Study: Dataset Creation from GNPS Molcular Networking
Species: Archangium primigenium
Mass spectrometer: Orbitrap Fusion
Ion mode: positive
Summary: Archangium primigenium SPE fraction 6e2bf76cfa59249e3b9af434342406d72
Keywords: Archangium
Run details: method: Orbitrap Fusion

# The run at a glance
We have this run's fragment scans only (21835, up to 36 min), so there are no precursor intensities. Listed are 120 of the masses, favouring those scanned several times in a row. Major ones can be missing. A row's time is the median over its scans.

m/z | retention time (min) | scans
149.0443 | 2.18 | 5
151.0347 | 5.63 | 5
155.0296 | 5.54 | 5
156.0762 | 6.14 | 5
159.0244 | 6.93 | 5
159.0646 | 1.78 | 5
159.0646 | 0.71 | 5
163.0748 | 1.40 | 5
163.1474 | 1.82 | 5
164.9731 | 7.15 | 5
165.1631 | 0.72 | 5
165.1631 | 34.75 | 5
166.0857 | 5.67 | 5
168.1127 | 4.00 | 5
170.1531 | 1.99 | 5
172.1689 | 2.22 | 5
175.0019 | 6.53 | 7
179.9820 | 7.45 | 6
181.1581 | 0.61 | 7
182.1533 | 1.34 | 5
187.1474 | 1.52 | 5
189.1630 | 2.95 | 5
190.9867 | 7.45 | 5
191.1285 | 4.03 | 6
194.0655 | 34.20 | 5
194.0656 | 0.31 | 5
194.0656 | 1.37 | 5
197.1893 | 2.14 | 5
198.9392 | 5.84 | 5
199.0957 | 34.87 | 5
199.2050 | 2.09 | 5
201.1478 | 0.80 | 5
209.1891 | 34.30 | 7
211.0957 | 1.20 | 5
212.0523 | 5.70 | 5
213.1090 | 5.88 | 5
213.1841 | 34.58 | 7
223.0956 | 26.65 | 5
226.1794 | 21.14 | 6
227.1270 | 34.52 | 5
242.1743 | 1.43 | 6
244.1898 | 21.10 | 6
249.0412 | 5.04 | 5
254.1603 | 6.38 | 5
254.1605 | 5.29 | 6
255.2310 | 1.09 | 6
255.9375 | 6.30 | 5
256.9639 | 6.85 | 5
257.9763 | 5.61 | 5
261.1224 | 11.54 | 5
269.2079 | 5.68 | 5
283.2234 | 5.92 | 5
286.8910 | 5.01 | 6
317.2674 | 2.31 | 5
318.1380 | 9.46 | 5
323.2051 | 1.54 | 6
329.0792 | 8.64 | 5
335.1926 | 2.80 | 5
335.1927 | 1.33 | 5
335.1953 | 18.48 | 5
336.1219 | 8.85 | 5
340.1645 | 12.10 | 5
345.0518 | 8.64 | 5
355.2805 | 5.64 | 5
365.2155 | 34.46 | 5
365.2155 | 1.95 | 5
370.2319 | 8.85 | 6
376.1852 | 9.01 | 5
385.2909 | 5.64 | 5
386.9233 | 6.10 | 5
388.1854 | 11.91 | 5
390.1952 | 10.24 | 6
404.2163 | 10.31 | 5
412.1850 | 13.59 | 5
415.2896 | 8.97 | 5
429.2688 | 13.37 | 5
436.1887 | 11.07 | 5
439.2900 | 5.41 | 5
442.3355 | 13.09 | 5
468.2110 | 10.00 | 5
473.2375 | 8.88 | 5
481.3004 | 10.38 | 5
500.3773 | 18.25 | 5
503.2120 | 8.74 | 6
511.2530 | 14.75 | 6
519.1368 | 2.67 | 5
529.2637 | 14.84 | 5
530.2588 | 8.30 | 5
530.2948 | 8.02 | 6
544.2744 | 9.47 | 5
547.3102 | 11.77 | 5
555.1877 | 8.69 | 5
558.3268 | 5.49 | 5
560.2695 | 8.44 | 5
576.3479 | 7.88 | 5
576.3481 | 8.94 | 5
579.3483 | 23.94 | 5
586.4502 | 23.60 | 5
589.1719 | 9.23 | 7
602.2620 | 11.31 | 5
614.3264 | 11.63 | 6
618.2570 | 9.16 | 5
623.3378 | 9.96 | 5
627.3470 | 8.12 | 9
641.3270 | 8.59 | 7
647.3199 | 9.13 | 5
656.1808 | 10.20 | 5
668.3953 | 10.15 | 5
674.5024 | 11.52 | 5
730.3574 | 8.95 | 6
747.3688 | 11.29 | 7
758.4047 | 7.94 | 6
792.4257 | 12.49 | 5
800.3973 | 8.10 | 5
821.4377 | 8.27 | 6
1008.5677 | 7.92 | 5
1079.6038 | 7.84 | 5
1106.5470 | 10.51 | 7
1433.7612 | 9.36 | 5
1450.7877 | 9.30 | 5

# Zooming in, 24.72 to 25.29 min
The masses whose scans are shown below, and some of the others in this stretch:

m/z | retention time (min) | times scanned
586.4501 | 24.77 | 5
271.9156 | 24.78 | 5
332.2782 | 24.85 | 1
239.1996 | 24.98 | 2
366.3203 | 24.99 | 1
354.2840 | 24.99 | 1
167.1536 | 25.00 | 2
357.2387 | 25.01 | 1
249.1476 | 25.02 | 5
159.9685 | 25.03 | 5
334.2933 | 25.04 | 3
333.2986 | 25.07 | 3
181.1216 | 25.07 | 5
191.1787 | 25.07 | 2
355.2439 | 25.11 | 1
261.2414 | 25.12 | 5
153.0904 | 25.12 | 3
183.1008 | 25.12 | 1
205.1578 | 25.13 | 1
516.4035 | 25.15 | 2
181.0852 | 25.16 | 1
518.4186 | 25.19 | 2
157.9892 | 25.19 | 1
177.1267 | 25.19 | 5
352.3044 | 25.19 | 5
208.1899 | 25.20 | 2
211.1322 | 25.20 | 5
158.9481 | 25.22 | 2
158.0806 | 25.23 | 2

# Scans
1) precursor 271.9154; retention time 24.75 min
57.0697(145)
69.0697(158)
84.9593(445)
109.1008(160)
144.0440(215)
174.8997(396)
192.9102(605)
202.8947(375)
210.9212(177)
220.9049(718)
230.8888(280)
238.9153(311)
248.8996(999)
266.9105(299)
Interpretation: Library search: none. No formula scored well. By mass alone: 69.0697 C5H9+, 57.0697 C4H9+.

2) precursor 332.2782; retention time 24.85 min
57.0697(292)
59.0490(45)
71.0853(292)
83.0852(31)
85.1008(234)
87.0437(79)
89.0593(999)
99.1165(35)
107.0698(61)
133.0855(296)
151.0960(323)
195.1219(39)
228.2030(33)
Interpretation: Ion formula C18H38NO4+; adduct and structure open. Another ion of the same compound would help confirm this.

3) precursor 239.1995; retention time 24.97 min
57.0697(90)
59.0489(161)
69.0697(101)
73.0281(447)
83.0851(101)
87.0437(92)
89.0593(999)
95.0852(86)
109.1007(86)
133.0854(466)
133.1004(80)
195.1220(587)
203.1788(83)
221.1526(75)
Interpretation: Likely formula C15H26O2 ([M+H]+, ion C15H27O2+).

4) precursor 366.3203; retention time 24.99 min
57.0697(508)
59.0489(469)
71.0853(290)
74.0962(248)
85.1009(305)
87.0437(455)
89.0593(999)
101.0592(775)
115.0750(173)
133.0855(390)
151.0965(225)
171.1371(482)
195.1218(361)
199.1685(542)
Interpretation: Ion formula C19H44NO5+; adduct and structure open. Likely class: Organooxygen compounds.

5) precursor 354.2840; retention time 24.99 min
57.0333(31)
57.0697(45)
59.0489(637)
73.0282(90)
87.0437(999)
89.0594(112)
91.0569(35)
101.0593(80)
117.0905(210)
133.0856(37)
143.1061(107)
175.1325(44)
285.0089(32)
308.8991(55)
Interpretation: Likely formula C17H36O6 ([M+NH4]+, ion C17H40NO6+). Likely class: Organooxygen compounds.
Chance of each structure for C17H36O6 [M+NH4]+: CCOCC(C)OCC(C)OCC(C)OCC(C)OCC(C)O 0.10 | CCOC(C)COC(C)COC(C)COC(C)COC(C)CO 0.04 | other 0.86

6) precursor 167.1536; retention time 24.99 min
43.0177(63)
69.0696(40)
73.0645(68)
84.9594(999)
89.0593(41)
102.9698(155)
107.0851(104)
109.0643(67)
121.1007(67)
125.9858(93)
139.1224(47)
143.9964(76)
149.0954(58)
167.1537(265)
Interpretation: Tentative composition C10H19N2+. This spectrum alone may not be enough to confirm it. Much of the strong signal is not assigned to this ion.

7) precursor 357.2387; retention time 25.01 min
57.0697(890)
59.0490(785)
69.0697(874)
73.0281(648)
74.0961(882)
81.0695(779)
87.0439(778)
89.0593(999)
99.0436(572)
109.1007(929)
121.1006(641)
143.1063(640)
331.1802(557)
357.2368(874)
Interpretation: Likely Triethylene Glycol Monododecyl Ether, CCCCCCCCCCCCOCCOCCOCCO or a close isomer (C18H38O4, [M+K]+). Likely class: Organooxygen compounds. Another ion of the same compound would help confirm this.

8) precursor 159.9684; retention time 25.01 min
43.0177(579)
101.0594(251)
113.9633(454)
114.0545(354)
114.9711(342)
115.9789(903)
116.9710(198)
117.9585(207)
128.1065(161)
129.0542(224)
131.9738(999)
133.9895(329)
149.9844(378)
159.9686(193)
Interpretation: Probably not a sample metabolite as such: iron adduct ion, FeC3H6NO3+.

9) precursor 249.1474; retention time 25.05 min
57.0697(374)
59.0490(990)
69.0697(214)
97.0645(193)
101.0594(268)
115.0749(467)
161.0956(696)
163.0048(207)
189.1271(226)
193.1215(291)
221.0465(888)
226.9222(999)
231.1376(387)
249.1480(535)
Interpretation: Likely formula C15H20O3 ([M+H]+, ion C15H21O3+).

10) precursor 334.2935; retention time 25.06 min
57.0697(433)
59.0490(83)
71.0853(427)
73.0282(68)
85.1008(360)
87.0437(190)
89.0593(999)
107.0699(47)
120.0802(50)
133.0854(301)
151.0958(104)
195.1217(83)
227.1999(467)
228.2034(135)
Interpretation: Tentative composition C18H40NO4+.
Chance of each structure for C18H36O4 [M+NH4]+: 2-[2-(2-dodec-1-enoxyethoxy)ethoxy]ethanol, CCCCCCCCCCC=COCCOCCOCCO 0.25 | other 0.75

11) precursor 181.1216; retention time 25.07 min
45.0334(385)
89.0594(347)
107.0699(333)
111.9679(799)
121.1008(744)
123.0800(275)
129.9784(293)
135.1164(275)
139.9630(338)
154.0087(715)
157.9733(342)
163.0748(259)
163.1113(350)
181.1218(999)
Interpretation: Likely formula C11H16O2 ([M+H]+, ion C11H17O2+).

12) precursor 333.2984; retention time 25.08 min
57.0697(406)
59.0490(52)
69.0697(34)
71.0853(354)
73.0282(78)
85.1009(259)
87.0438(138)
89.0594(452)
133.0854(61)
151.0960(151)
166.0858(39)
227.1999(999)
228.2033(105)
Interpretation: Ion formula C19H41O4+; adduct and structure open. Likely class: Organooxygen compounds.

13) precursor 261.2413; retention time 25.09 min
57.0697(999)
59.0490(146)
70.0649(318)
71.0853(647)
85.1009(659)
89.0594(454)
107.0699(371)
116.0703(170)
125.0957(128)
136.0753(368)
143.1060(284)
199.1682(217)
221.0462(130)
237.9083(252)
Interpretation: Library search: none. No formula scored well. By mass alone: 107.0699 C4H11O3+, 89.0594 C4H9O2+, 85.1009 C6H13+, 71.0853 C5H11+, 57.0697 C4H9+. Commonly read as 89.0594 (polyethylene glycol unit), though other structures fit.

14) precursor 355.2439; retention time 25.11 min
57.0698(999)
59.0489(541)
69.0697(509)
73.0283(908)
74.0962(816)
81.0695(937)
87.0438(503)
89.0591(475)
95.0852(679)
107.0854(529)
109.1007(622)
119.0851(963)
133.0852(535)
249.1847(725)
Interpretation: Likely formula C18H36O5 ([M+Na]+, ion C18H36NaO5+). Another ion of the same compound would help confirm this.

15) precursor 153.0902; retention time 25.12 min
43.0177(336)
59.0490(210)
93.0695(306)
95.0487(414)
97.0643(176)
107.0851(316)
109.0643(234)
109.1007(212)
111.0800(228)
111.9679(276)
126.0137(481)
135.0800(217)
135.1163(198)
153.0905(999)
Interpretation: Likely formula C9H12O2 ([M+H]+, ion C9H13O2+).

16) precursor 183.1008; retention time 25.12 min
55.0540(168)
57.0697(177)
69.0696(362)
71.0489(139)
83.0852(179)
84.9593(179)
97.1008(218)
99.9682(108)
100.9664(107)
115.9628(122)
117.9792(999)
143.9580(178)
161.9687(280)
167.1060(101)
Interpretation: Likely formula C10H14O3 ([M+H]+, ion C10H15O3+). Much of the strong signal is not assigned to this ion.

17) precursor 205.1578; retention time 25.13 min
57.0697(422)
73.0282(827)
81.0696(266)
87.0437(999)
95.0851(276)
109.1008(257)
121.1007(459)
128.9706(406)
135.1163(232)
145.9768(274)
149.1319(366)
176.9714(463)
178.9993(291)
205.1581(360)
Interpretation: Ion formula C14H21O+; adduct and structure open.

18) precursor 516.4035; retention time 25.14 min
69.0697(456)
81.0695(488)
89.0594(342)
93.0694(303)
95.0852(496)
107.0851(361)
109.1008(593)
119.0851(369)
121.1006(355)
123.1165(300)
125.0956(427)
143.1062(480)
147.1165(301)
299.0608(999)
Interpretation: Likely formula C32H50O4 ([M+NH4]+, ion C32H54NO4+).

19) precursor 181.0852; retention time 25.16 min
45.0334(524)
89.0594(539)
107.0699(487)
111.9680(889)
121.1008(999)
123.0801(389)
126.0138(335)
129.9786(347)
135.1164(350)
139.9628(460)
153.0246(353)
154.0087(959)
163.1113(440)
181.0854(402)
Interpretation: Likely formula C10H12O3 ([M+H]+, ion C10H13O3+).

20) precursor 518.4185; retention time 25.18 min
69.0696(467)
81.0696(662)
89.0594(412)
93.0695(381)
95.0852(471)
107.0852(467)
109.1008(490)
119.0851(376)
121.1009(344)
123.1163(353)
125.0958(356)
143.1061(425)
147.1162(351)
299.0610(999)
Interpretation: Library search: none. No formula scored well. By mass alone: 109.1008 C8H13+, 107.0852 C8H11+, 95.0852 C7H11+, 81.0696 C6H9+, 69.0696 C5H9+.

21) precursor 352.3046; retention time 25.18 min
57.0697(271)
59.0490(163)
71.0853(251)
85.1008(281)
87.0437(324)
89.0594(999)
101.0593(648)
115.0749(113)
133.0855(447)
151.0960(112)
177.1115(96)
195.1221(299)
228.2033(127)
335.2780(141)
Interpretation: [M+NH4]+ of C18H38O5; a weak lead is 2-[2-[2-(2-decoxyethoxy)ethoxy]ethoxy]ethanol, CCCCCCCCCCOCCOCCOCCOCCO or something close to it. Likely class: Organooxygen compounds.

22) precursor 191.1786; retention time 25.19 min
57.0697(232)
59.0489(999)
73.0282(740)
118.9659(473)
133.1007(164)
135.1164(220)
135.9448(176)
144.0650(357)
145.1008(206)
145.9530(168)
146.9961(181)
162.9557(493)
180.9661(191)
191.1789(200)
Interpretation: Tentative composition C14H23+. This spectrum alone may not be enough to confirm it. Much of the strong signal is not assigned to this ion.

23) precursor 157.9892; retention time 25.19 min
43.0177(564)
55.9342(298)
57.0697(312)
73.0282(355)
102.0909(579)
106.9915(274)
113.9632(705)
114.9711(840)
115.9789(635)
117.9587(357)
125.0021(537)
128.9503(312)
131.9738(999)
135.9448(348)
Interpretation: Probably not a sample metabolite as such: iron adduct ion, FeC4H8NO2+.

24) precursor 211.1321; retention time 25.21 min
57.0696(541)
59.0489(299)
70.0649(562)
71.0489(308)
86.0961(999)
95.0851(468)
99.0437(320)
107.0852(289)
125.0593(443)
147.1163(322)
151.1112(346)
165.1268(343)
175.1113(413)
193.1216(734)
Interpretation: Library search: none. No formula scored well. Losses from the precursor: H2O to 193.1216, 2 H2O to 175.1113, CH2O2 to 165.1268, C2H4O2 to 151.1112. By mass alone: 151.1112 C10H15O+, 125.0593 C7H9O2+, 95.0851 C7H11+, 86.0961 C5H12N+, 57.0696 C4H9+. Commonly read as 86.0961 (leucine or isoleucine immonium), though other structures fit.

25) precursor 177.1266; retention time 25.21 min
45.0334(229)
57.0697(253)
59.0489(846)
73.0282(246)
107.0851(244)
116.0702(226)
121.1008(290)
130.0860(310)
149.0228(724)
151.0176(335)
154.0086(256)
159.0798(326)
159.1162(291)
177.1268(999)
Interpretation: Likely formula C12H16O ([M+H]+, ion C12H17O+).

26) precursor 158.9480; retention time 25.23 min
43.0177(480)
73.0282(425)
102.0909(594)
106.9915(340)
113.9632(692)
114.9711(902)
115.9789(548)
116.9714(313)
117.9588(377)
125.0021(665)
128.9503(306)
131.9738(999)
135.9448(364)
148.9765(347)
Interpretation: Probably not a sample metabolite as such: iron adduct ion, FeC2H3N2O3+.

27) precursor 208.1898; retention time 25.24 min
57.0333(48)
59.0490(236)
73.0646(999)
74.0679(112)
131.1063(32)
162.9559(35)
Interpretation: Likely formula C10H22O3 ([M+NH4]+, ion C10H26NO3+). Likely class: Organooxygen compounds.

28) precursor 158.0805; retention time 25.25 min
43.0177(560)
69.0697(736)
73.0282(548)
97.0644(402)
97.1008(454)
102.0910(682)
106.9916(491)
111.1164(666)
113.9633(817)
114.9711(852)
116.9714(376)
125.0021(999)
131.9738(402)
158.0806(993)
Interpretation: Tentative composition C7H12NO3+. This spectrum alone may not be enough to confirm it.

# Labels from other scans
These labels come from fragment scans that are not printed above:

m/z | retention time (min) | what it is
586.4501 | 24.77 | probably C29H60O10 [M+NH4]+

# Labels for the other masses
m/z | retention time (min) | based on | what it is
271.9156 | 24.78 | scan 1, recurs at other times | unknown (perhaps background, or a peak's tail)
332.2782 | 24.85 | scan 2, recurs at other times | probably C18H38NO4+ (perhaps background, or a peak's tail)
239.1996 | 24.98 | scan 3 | probably C15H26O2 [M+H]+
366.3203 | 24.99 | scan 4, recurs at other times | C19H44NO5+ (perhaps background, or a peak's tail)
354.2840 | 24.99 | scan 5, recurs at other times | probably C17H36O6 [M+NH4]+ (perhaps background, or a peak's tail)
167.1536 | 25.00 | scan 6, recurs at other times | tentatively C10H19N2+ (the spectrum may be mixed) (perhaps background, or a peak's tail)
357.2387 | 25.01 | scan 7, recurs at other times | likely Triethylene Glycol Monododecyl Ether or an isomer, C18H38O4 [M+K]+, usually a lab contaminant (perhaps background, or a peak's tail)
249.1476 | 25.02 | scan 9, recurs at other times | probably C15H20O3 [M+H]+ (perhaps background, or a peak's tail)
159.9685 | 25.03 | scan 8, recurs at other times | probably an iron adduct ion (perhaps background, or a peak's tail)
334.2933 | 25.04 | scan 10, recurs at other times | tentatively C18H40NO4+ (perhaps background, or a peak's tail)
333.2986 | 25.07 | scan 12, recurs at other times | C19H41O4+ (perhaps background, or a peak's tail)
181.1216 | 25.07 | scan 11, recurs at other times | probably C11H16O2 [M+H]+ (perhaps background, or a peak's tail)
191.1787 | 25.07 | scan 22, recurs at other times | tentatively C14H23+ (the spectrum may be mixed) (perhaps background, or a peak's tail)
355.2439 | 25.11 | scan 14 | probably C18H36O5 [M+Na]+
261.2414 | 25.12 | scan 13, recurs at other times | unknown (perhaps background, or a peak's tail)
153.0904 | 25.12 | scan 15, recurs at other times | probably C9H12O2 [M+H]+ (perhaps background, or a peak's tail)
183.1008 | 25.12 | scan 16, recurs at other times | probably C10H14O3 [M+H]+ (the spectrum may be mixed) (perhaps background, or a peak's tail)
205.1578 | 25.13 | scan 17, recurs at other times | probably C14H21O+ (perhaps background, or a peak's tail)
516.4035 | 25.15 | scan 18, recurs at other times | probably C32H50O4 [M+NH4]+ (perhaps background, or a peak's tail)
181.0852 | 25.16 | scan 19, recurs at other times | probably C10H12O3 [M+H]+ (perhaps background, or a peak's tail)
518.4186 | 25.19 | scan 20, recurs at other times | unknown (perhaps background, or a peak's tail)
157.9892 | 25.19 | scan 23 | probably an iron adduct ion
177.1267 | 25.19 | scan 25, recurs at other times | probably C12H16O [M+H]+ (perhaps background, or a peak's tail)
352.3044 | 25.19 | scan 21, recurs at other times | tentatively 2-[2-[2-(2-decoxyethoxy)ethoxy]ethoxy]ethanol or an isomer, C18H38O5 [M+NH4]+, usually a lab contaminant (perhaps background, or a peak's tail)
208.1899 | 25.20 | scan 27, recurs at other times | probably C10H22O3 [M+NH4]+ (perhaps background, or a peak's tail)
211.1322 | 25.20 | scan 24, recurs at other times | unknown (perhaps background, or a peak's tail)
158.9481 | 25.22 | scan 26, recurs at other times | probably an iron adduct ion (perhaps background, or a peak's tail)
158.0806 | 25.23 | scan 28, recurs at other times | tentatively C7H12NO3+ (perhaps background, or a peak's tail)